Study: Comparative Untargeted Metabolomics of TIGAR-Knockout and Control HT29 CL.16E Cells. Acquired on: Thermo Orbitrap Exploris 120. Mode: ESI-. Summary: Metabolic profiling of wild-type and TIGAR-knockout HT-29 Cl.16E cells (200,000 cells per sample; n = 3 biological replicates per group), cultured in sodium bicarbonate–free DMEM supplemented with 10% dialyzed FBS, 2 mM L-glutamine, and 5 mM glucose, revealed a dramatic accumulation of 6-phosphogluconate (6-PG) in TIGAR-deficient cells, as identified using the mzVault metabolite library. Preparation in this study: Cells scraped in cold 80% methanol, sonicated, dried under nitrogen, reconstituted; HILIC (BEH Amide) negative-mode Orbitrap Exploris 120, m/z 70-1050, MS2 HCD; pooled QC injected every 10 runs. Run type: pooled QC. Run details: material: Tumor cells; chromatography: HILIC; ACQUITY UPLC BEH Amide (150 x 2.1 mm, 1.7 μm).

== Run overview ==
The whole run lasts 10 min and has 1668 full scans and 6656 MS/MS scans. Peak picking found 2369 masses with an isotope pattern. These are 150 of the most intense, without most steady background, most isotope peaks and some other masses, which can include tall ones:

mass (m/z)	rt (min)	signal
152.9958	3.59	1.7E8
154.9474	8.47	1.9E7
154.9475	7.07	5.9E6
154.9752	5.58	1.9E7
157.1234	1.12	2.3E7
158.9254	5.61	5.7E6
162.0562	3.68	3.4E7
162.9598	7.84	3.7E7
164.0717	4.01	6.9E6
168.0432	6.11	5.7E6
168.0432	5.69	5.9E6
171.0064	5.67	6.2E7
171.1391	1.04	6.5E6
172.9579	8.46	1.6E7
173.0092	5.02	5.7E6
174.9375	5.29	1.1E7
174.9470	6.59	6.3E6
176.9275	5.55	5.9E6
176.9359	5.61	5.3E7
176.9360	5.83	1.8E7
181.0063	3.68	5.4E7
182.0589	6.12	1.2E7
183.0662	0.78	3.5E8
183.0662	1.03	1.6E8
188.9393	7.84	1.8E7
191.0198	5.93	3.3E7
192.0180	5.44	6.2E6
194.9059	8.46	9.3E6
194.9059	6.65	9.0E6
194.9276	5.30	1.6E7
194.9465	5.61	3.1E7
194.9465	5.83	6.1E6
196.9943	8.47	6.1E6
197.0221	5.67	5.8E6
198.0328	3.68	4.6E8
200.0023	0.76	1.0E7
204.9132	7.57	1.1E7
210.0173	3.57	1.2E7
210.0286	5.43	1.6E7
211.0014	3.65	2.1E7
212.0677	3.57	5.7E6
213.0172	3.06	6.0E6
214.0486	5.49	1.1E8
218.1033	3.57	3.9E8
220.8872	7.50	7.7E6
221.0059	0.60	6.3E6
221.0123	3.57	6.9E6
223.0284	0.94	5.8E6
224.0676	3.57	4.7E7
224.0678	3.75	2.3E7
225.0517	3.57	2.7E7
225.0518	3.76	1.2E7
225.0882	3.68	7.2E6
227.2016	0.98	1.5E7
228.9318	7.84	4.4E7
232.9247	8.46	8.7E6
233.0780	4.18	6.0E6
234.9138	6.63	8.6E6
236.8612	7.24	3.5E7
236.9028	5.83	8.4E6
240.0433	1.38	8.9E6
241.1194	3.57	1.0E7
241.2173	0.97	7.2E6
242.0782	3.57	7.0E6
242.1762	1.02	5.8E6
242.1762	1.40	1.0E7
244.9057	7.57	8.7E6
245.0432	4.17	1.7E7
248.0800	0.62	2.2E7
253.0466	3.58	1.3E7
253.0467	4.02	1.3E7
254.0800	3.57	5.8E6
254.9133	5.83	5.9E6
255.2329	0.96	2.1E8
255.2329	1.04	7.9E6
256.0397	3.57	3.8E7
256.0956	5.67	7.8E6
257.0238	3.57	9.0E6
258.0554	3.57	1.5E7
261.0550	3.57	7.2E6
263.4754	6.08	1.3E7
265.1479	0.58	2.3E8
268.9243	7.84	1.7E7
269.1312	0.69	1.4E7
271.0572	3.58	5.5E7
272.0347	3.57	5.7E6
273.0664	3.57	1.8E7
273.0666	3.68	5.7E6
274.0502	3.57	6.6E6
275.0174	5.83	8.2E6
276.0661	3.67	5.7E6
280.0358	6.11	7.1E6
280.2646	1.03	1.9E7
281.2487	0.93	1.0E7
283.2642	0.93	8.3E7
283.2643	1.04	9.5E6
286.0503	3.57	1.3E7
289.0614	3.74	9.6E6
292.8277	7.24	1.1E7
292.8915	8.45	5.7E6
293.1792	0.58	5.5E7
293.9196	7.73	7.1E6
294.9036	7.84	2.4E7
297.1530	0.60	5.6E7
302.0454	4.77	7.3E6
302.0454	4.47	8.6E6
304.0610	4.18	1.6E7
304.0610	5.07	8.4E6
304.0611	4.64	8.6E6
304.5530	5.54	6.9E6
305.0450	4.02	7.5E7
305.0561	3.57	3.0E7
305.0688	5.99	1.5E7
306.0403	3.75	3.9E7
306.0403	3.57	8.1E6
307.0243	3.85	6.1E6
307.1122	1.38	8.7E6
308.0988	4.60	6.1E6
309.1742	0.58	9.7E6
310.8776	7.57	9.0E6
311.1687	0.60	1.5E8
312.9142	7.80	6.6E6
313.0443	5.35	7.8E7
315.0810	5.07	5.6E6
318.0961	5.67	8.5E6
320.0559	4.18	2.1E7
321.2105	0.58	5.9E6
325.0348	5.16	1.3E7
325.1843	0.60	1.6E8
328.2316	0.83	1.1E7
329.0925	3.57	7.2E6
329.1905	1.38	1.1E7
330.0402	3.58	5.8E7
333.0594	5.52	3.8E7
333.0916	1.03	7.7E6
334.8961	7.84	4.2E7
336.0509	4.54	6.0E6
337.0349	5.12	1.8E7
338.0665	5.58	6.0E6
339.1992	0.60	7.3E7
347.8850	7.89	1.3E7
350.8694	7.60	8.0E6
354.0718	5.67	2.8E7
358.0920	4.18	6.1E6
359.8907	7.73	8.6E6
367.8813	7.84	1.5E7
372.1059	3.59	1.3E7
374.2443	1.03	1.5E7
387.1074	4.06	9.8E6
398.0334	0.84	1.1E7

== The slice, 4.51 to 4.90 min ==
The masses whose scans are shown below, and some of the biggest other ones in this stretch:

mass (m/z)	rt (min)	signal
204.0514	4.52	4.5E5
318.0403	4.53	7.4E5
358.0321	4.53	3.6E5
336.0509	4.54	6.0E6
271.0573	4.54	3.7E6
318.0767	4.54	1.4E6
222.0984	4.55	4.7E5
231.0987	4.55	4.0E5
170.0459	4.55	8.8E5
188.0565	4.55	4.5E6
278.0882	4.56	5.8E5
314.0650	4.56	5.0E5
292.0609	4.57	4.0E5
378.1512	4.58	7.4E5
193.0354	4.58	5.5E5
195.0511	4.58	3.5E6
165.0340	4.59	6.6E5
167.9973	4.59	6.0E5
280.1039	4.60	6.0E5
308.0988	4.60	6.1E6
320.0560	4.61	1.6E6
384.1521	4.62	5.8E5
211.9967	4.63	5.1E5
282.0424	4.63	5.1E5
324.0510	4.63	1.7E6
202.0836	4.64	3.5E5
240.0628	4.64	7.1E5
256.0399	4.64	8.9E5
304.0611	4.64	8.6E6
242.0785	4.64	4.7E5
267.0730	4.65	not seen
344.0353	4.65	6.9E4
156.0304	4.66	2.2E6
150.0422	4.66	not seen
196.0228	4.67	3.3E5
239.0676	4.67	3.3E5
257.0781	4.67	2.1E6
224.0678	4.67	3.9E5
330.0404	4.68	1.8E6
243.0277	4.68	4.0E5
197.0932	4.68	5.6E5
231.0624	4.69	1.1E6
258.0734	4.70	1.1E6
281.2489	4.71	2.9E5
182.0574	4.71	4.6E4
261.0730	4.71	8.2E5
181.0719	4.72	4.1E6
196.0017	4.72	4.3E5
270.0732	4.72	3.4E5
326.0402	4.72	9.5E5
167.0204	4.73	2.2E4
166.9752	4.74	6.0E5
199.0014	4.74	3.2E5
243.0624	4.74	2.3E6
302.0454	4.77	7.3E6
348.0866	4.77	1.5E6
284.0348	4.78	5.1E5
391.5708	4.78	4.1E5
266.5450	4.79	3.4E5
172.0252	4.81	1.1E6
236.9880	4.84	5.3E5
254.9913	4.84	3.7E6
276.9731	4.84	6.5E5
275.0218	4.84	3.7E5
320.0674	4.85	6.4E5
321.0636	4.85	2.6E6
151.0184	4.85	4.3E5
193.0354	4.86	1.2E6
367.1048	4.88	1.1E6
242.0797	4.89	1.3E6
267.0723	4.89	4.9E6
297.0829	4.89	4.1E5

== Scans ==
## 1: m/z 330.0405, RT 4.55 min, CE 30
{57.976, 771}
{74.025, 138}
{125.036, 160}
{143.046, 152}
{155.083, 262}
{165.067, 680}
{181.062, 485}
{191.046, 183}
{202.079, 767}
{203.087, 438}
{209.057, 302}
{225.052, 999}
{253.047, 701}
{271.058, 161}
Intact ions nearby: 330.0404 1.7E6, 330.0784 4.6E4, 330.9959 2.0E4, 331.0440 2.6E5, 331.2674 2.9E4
The ion is C11H12N3O7S-. Estimated probability 0.93.
Peaks: 57.976: CNS-; 74.025: C2H4NO2-; 125.036: C5H5N2O2-; 143.046: C5H7N2O3- (C6H5NO4S lost); 165.067: C8H9N2O2- (C3H3NO5S lost); 181.062: C8H9N2O3- (C3H3NO4S lost); 191.046: C9H7N2O3- (C2H5NO4S lost); 209.057: C9H9N2O4- (C2H3NO3S lost); 225.052: C9H9N2O5- (C2H3NO2S lost); 253.047: C10H9N2O6- (CH3NOS lost); 271.058: C10H11N2O7- (CHNS lost)

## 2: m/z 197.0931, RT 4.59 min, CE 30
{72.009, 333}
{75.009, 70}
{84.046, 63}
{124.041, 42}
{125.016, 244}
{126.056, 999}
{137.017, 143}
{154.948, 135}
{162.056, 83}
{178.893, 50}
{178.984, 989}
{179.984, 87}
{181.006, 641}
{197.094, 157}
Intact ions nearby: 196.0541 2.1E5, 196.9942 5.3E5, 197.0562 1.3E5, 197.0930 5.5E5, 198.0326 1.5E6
Small ions: 126.056 C6H8NO2-, 84.046 C4H6NO-, 75.009 C2H3O3-, 72.009 C2H2NO2-. The spectrum may be mixed.

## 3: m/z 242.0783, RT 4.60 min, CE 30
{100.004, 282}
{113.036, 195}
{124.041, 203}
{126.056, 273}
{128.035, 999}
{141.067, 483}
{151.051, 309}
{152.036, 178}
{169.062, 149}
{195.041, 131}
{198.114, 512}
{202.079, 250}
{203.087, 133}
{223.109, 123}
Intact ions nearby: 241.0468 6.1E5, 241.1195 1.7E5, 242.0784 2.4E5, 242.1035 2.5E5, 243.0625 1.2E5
Best ion formula, uncertain: C9H12N3O5-. Estimated probability 0.78. The spectrum may be mixed.
Peaks: 100.004: C3H2NO3- (C6H10N2O2 lost); 113.036: C4H5N2O2- (C5H7NO3 lost); 124.041: C6H6NO2- (C3H6N2O3 lost); 126.056: C6H8NO2- (C3H4N2O3 lost); 128.035: C5H6NO3- (C4H6N2O2 lost); 141.067: C6H9N2O2- (C3H3NO3 lost); 151.051: C7H7N2O2- (C2H5NO3 lost); 152.036: C7H6NO3- (C2H6N2O2 lost); 169.062: C7H9N2O3- (C2H3NO2 lost); 195.041: C8H7N2O4- (CH5NO lost)

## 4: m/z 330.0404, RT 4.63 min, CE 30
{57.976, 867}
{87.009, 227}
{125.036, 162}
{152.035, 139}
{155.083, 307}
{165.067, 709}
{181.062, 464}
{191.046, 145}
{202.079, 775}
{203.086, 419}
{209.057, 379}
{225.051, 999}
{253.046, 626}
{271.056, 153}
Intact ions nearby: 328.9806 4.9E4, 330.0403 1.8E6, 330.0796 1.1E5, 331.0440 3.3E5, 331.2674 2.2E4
Likely formula C11H13N3O7S ([M-H]-, ion C11H12N3O7S-). Estimated probability 0.92.
Peaks: 57.976: CNS-; 87.009: C3H3O3-; 125.036: C5H5N2O2-; 152.035: C7H6NO3- (C4H6N2O4S lost); 165.067: C8H9N2O2- (C3H3NO5S lost); 181.062: C8H9N2O3- (C3H3NO4S lost); 191.046: C9H7N2O3- (C2H5NO4S lost); 209.057: C9H9N2O4- (C2H3NO3S lost); 225.051: C9H9N2O5- (C2H3NO2S lost); 253.046: C10H9N2O6- (CH3NOS lost); 271.056: C10H11N2O7- (CHNS lost)

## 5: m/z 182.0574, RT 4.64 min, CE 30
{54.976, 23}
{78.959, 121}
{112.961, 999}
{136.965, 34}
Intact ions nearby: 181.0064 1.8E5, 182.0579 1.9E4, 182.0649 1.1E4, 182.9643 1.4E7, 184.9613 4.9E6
Best ion formula, uncertain: C7H8N3O3-. This ion alone may not settle the call. Some main peaks are unassigned, so the spectrum may be mixed. The spectrum may be mixed.

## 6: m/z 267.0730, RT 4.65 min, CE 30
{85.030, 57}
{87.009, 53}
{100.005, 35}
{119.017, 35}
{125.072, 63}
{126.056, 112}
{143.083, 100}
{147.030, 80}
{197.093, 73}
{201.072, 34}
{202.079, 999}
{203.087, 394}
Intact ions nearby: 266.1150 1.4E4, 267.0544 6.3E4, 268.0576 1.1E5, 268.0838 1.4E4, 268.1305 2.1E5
Small ions: 147.030 C5H7O5-, 143.083 C6H11N2O2-, 126.056 C6H8NO2-, 125.072 C6H9N2O-, 87.009 C3H3O3-, 85.030 C4H5O2-.

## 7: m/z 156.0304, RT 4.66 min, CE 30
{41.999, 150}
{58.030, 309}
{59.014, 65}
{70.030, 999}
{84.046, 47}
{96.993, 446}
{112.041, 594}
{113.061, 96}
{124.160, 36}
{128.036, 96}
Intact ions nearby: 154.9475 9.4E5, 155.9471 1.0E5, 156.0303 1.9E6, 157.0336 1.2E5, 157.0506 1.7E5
The ion is C6H6NO4-. Estimated probability 1.00.
Peaks: 41.999: CNO- (C5H6O3 lost); 58.030: C2H4NO- (C4H2O3 lost); 59.014: C2H3O2- (C4H3NO2 lost); 70.030: C3H4NO- (C3H2O3 lost); 84.046: C4H6NO- (C2O3 lost); 96.993: C4HO3- (C2H5NO lost); 112.041: C5H6NO2- (CO2 lost); 128.036: C5H6NO3- (CO lost)

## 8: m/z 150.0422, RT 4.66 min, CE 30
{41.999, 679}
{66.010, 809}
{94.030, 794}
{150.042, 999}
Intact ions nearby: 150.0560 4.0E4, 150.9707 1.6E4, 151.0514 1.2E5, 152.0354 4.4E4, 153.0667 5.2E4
Likely formula C5H5N5O ([M-H]-, ion C5H4N5O-). Estimated probability 0.98.
Peaks: 41.999: CNO- (C4H4N4 lost); 150.042: C5H4N5O- precursor
Structure candidates for C5H5N5O [M-H]-, most likely first: 0.48 guanine, Nc1nc(O)c2[nH]cnc2n1; 0.52 something else

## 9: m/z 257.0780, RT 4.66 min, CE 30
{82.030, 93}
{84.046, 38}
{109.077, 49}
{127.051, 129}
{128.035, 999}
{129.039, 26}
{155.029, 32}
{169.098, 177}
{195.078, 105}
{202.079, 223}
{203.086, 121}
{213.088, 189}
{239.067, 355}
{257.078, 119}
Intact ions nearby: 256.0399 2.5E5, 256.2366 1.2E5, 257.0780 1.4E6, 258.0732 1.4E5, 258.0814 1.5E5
The ion is C10H13N2O6-. Estimated probability 1.00. Class: Carboxylic acids and derivatives.
Peaks: 82.030: C4H4NO- (C6H9NO5 lost); 109.077: C6H9N2- (C4H4O6 lost); 127.051: C5H7N2O2- (C5H6O4 lost); 128.035: C5H6NO3- (C5H7NO3 lost); 169.098: C8H13N2O2- (C2O4 lost); 195.078: C9H11N2O3- (CH2O3 lost); 213.088: C9H13N2O4- (CO2 lost); 239.067: C10H11N2O5- (H2O lost); 257.078: C10H13N2O6- precursor

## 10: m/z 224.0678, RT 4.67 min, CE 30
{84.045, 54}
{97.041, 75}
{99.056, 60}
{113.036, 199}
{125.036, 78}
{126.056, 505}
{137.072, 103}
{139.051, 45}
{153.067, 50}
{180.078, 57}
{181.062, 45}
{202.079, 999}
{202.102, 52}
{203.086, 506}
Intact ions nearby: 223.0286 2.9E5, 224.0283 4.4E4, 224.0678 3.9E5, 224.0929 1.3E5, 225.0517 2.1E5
Best ion formula, uncertain: C9H10N3O4-. Some main peaks are unassigned, so the spectrum may be mixed.

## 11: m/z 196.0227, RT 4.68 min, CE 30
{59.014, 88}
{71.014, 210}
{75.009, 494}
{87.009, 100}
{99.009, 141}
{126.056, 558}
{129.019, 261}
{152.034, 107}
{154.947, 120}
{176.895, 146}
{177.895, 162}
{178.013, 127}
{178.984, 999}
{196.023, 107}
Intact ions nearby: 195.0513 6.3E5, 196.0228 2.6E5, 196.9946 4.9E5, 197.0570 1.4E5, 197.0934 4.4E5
The ion is C6H7NNaO5-. This ion alone may not settle the call.

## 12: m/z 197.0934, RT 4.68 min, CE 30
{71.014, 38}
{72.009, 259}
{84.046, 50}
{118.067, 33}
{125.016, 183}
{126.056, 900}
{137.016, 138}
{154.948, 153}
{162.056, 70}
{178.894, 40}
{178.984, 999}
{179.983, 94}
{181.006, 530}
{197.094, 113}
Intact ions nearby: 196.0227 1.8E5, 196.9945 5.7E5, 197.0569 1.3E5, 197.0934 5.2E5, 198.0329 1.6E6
Small ions: 126.056 C6H8NO2-, 84.046 C4H6NO-, 72.009 C2H2NO2-. The spectrum may be mixed.

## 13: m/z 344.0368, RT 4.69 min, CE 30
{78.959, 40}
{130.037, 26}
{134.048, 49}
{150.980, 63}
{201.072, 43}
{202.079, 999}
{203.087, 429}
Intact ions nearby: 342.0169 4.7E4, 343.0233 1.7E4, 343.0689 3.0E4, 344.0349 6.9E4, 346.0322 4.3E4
Formula candidates: C17H12Cl2N3O- 0.11; C14H13Cl2FN3O2- 0.10.

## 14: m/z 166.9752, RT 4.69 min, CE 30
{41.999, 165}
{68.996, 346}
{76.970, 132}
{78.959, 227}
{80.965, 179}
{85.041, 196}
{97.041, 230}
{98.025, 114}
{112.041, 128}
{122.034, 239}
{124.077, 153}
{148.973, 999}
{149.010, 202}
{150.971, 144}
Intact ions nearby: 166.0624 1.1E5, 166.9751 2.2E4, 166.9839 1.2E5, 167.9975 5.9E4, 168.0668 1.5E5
No annotation. The spectrum may be mixed.

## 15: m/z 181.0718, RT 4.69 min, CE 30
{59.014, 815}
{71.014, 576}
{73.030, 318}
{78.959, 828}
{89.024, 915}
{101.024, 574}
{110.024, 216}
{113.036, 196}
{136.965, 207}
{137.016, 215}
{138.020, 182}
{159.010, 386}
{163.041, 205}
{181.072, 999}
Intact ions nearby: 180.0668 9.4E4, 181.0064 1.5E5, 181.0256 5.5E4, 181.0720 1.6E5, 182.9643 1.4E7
Best ion formula, uncertain: C6H13O6-. This spectrum alone may not be enough to confirm it. Estimated probability 0.83. The spectrum may be mixed.
Peaks: 59.014: C2H3O2- (C4H10O4 lost); 71.014: C3H3O2-; 73.030: C3H5O2- (C3H8O4 lost); 89.024: C3H5O3- (C3H8O3 lost); 101.024: C4H5O3-; 181.072: C6H13O6- precursor
Structure candidates, most likely first: 0.10 Mannitol, OCC(O)C(O)C(O)C(O)CO as [M-H]-; 0.04 3-methylperoxypropane-1,2-diol, COOCC(O)CO as [M+CH3COO]-; 0.86 something else

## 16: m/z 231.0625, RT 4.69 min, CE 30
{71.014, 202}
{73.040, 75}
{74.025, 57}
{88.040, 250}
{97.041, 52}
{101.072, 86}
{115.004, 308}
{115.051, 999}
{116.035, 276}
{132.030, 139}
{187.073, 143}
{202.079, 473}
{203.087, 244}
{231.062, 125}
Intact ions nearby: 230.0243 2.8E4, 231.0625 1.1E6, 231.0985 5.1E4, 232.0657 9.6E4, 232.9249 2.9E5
Tentatively 2-[(2-acetamidoacetyl)amino]butanedioic acid, CC(=O)NCC(=O)NC(CC(=O)O)C(=O)O or a related isomer (C8H12N2O6, [M-H]-). Estimated probability 0.59. Class: Carboxylic acids and derivatives.
Peaks: 71.014: C3H3O2- (C5H8N2O4 lost); 73.040: C2H5N2O- (C6H6O5 lost); 74.025: C2H4NO2- (C6H7NO4 lost); 88.040: C3H6NO2- (C5H5NO4 lost); 97.041: C4H5N2O- (C4H6O5 lost); 101.072: C4H9N2O- (C4H2O5 lost); 115.004: C4H3O4- (C4H8N2O2 lost); 115.051: C4H7N2O2- (C4H4O4 lost); 116.035: C4H6NO3- (C4H5NO3 lost); 132.030: C4H6NO4- (C4H5NO2 lost); 187.073: C7H11N2O4- (CO2 lost); 231.062: C8H11N2O6- precursor

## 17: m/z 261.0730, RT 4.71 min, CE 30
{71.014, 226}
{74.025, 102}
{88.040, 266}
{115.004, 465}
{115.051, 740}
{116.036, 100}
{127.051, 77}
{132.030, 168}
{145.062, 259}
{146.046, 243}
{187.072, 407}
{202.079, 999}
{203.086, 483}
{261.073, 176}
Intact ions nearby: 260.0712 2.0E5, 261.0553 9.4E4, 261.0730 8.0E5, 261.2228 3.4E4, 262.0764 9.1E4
Best ion formula, uncertain: C9H13N2O7-. Estimated probability 0.58.
Peaks: 71.014: C3H3O2- (C6H10N2O5 lost); 74.025: C2H4NO2- (C7H9NO5 lost); 88.040: C3H6NO2- (C6H7NO5 lost); 115.004: C4H3O4- (C5H10N2O3 lost); 115.051: C4H7N2O2- (C5H6O5 lost); 116.036: C4H6NO3- (C5H7NO4 lost); 127.051: C5H7N2O2- (C4H6O5 lost); 132.030: C4H6NO4- (C5H7NO3 lost); 145.062: C5H9N2O3- (C4H4O4 lost); 146.046: C5H8NO4- (C4H5NO3 lost); 187.072: C7H11N2O4- (C2H2O3 lost); 261.073: C9H13N2O7- precursor

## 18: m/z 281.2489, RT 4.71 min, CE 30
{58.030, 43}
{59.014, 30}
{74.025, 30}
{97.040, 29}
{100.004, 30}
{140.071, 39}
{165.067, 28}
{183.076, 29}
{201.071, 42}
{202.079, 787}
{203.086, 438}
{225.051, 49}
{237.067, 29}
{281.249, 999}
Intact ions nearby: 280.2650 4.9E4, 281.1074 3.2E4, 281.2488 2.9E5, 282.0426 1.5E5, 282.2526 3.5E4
The ion is C18H33O2-. Some main peaks are unassigned, so the spectrum may be mixed.

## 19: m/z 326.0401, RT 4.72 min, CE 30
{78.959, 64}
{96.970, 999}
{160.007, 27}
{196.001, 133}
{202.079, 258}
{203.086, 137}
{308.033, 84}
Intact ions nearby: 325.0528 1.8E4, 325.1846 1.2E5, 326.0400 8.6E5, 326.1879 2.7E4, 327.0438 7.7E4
Formula candidates: C8H13N3O9P- 0.27; C15H11ClF2NO3- 0.25.

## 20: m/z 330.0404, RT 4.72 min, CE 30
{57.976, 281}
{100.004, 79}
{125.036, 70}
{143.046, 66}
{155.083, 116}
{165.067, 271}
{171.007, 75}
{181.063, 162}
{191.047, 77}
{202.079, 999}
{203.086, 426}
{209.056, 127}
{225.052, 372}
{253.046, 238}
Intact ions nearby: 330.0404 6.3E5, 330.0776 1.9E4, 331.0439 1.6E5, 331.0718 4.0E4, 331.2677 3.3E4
The ion is C11H12N3O7S-. This scan alone may not settle the call.

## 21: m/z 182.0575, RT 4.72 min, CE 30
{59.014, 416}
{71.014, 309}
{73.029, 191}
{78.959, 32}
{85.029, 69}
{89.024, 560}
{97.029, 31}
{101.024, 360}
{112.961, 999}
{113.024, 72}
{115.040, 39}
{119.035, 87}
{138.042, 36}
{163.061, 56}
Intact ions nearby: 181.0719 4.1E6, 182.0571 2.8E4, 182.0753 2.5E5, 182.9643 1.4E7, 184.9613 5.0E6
Small ions: 119.035 C4H7O4-, 113.024 C5H5O3-, 101.024 C4H5O3-, 89.024 C3H5O3-, 85.029 C4H5O2-, 73.029 C3H5O2-, 71.014 C3H3O2-, 59.014 C2H3O2-. Possible markers: 89.024 (lactate). The spectrum may be mixed.

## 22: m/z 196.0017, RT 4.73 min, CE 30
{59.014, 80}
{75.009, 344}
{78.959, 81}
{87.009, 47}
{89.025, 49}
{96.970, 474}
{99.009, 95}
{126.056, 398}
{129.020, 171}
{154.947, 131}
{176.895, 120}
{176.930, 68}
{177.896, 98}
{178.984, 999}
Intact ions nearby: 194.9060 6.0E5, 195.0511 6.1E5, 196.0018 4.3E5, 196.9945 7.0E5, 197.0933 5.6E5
Small ions: 129.020 C5H5O4-, 99.009 C4H3O3-, 75.009 C2H3O3-, 59.014 C2H3O2-.

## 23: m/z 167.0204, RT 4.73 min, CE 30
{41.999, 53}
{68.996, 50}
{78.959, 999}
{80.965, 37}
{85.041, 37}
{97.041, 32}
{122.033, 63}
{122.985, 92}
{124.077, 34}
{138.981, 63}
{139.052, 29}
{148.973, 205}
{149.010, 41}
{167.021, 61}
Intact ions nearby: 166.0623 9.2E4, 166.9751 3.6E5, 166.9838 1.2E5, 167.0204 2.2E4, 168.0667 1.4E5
Reads as inorganic or metal-containing ion. Estimated probability 0.80. The spectrum may be mixed.

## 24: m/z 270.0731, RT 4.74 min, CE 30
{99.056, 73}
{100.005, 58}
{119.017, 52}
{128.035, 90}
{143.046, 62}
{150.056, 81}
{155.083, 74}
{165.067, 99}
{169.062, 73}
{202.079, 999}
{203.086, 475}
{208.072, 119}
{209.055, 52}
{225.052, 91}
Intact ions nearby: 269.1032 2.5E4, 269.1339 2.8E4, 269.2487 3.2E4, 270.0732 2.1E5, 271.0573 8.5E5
Small ions: 143.046 C5H7N2O3-, 128.035 C5H6NO3-, 99.056 C4H7N2O-.

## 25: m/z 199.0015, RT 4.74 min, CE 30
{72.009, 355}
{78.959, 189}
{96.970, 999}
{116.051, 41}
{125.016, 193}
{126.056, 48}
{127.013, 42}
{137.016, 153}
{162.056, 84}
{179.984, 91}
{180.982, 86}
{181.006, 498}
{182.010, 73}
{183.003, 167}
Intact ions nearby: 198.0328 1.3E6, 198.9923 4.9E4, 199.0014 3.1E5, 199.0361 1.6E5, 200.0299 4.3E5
Likely formula C4H9O7P ([M-H]-, ion C4H8O7P-). Some main peaks are unassigned, so the spectrum may be mixed. The spectrum may be mixed.

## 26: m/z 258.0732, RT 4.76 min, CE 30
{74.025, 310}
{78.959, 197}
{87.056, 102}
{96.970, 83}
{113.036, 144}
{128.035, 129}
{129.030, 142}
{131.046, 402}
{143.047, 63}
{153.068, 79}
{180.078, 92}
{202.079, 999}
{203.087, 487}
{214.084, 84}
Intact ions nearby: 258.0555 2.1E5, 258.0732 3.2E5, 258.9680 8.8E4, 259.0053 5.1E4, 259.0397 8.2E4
Neutral losses: C5H7NO3 to 129.030. Small ions: 128.035 C5H6NO3-, 113.036 C4H5N2O2-, 87.056 C3H7N2O-, 74.025 C2H4NO2-. Possible markers: 74.025 (glycinate).

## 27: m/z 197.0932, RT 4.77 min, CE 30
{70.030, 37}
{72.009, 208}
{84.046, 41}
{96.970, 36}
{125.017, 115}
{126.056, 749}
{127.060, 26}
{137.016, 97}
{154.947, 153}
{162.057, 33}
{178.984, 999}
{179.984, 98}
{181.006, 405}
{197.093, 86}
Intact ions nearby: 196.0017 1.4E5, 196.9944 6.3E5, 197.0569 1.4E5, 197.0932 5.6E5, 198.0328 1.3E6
Small ions: 126.056 C6H8NO2-, 72.009 C2H2NO2-. The spectrum may be mixed.

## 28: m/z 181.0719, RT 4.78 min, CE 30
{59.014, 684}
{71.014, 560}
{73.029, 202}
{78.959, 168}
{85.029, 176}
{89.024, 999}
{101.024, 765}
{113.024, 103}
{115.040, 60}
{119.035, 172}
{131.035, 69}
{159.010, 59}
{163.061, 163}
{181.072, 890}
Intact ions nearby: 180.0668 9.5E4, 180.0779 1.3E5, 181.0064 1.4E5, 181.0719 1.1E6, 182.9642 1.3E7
Tentative: Mannitol (C6H14O6, [M-H]-), OCC(O)C(O)C(O)C(O)CO, or a close isomer.
Peaks: 59.014: C2H3O2- (C4H10O4 lost); 71.014: C3H3O2-; 73.029: C3H5O2- (C3H8O4 lost); 85.029: C4H5O2-; 89.024: C3H5O3- (C3H8O3 lost); 101.024: C4H5O3-; 113.024: C5H5O3-; 115.040: C5H7O3-; 119.035: C4H7O4- (C2H6O2 lost); 131.035: C5H7O4-; 163.061: C6H11O5- (H2O lost); 181.072: C6H13O6- precursor

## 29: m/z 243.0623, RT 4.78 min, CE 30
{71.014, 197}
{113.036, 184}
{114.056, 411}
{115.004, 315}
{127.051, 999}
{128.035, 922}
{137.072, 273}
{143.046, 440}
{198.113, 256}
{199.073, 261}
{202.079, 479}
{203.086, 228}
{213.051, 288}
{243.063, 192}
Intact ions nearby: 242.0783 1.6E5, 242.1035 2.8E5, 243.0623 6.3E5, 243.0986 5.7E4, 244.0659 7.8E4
The ion is C9H11N2O6-. Estimated probability 1.00.
Peaks: 71.014: C3H3O2- (C6H8N2O4 lost); 113.036: C4H5N2O2- (C5H6O4 lost); 114.056: C5H8NO2- (C4H3NO4 lost); 115.004: C4H3O4- (C5H8N2O2 lost); 127.051: C5H7N2O2- (C4H4O4 lost); 128.035: C5H6NO3- (C4H5NO3 lost); 137.072: C7H9N2O- (C2H2O5 lost); 143.046: C5H7N2O3- (C4H4O3 lost); 199.073: C8H11N2O4- (CO2 lost); 213.051: C8H9N2O5- (CH2O lost); 243.063: C9H11N2O6- precursor

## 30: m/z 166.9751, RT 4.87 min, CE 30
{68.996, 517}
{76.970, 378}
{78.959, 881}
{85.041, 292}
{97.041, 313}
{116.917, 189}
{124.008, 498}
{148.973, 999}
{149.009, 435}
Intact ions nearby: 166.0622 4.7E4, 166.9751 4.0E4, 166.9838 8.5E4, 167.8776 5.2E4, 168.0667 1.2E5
Unknown. The spectrum may be mixed.

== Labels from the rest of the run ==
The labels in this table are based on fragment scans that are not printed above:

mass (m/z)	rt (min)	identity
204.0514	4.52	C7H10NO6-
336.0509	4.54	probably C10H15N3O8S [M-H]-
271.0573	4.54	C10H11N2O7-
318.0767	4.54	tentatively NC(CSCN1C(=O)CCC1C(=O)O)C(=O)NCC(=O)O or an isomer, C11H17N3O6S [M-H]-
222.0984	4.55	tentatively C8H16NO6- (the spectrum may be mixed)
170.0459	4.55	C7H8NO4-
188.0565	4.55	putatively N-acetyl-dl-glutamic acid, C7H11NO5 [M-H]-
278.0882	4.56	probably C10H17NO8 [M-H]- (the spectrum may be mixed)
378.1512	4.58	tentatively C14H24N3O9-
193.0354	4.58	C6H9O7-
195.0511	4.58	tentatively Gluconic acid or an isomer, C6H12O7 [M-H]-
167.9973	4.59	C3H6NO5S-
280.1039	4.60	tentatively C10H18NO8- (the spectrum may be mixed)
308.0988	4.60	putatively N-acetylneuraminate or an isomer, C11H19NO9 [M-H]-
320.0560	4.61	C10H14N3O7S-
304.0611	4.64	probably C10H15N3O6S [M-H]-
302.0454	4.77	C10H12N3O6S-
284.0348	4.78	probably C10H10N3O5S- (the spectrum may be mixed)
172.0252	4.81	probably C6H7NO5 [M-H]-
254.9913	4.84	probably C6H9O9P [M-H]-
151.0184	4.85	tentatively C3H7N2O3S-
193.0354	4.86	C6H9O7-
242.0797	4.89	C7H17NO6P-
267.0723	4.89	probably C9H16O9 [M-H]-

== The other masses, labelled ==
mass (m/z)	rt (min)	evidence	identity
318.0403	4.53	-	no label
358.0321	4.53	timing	probably [M+Na-2H]- of the molecule that gives 336.0509 (C10H15N3O8S)
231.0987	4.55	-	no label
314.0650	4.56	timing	probably [M+Cl]- of the molecule that gives 278.0882 (C10H17NO8)
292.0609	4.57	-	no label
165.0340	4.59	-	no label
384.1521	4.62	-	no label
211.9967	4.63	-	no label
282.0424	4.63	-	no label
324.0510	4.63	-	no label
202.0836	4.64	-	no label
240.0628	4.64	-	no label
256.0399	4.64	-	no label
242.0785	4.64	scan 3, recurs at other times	tentatively C9H12N3O5- (the spectrum may be mixed) (perhaps background, or a peak's tail)
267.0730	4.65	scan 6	no label
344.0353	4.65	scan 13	no label
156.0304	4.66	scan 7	C6H6NO4-
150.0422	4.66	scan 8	probably C5H5N5O [M-H]- (not in the survey scan, so doubtful)
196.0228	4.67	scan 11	probably C6H7NNaO5-
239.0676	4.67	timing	probably an in-source fragment of the molecule that gives 257.0781 (C10H13N2O6-)
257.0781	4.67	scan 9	C10H13N2O6-
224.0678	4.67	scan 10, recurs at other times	tentatively C9H10N3O4- (the spectrum may be mixed) (perhaps background, or a peak's tail)
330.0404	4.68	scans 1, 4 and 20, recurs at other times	probably C11H13N3O7S [M-H]- (perhaps background, or a peak's tail)
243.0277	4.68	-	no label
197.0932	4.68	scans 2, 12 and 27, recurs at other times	no label (perhaps background, or a peak's tail)
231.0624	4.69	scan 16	tentatively 2-[(2-acetamidoacetyl)amino]butanedioic acid or an isomer, C8H12N2O6 [M-H]-
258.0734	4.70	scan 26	no label
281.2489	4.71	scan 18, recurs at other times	probably C18H33O2- (the spectrum may be mixed) (perhaps background, or a peak's tail)
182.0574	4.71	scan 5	tentatively C7H8N3O3- (the spectrum may be mixed)
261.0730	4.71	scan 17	tentatively C9H13N2O7-
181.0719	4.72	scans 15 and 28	tentatively Mannitol or an isomer, C6H14O6 [M-H]-
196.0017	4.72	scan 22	no label
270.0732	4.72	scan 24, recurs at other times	no label (perhaps background, or a peak's tail)
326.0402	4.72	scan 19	no label
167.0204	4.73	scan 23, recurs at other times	probably an inorganic or metal-containing ion (perhaps background, or a peak's tail)
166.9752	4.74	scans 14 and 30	no label
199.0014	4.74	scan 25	probably C4H9O7P [M-H]- (the spectrum may be mixed)
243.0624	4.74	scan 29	C9H11N2O6-
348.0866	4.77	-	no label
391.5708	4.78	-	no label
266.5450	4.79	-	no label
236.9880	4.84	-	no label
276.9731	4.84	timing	probably [M+Na-2H]- of the molecule that gives 254.9913 (C6H9O9P)
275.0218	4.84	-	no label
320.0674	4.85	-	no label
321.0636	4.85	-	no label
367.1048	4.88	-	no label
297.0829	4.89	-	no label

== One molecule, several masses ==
- At 4.54 min, 2 masses probably come from one molecule, C10H15N3O8S: 336.0509 [M-H]- and 358.0321 [M+Na-2H]-.
- At 4.56 min, 2 masses probably come from one molecule, C10H17NO8: 278.0882 [M-H]- and 314.0650 [M+Cl]-.
- At 4.84 min, 2 masses probably come from one molecule, C6H9O9P: 254.9913 [M-H]- and 276.9731 [M+Na-2H]-.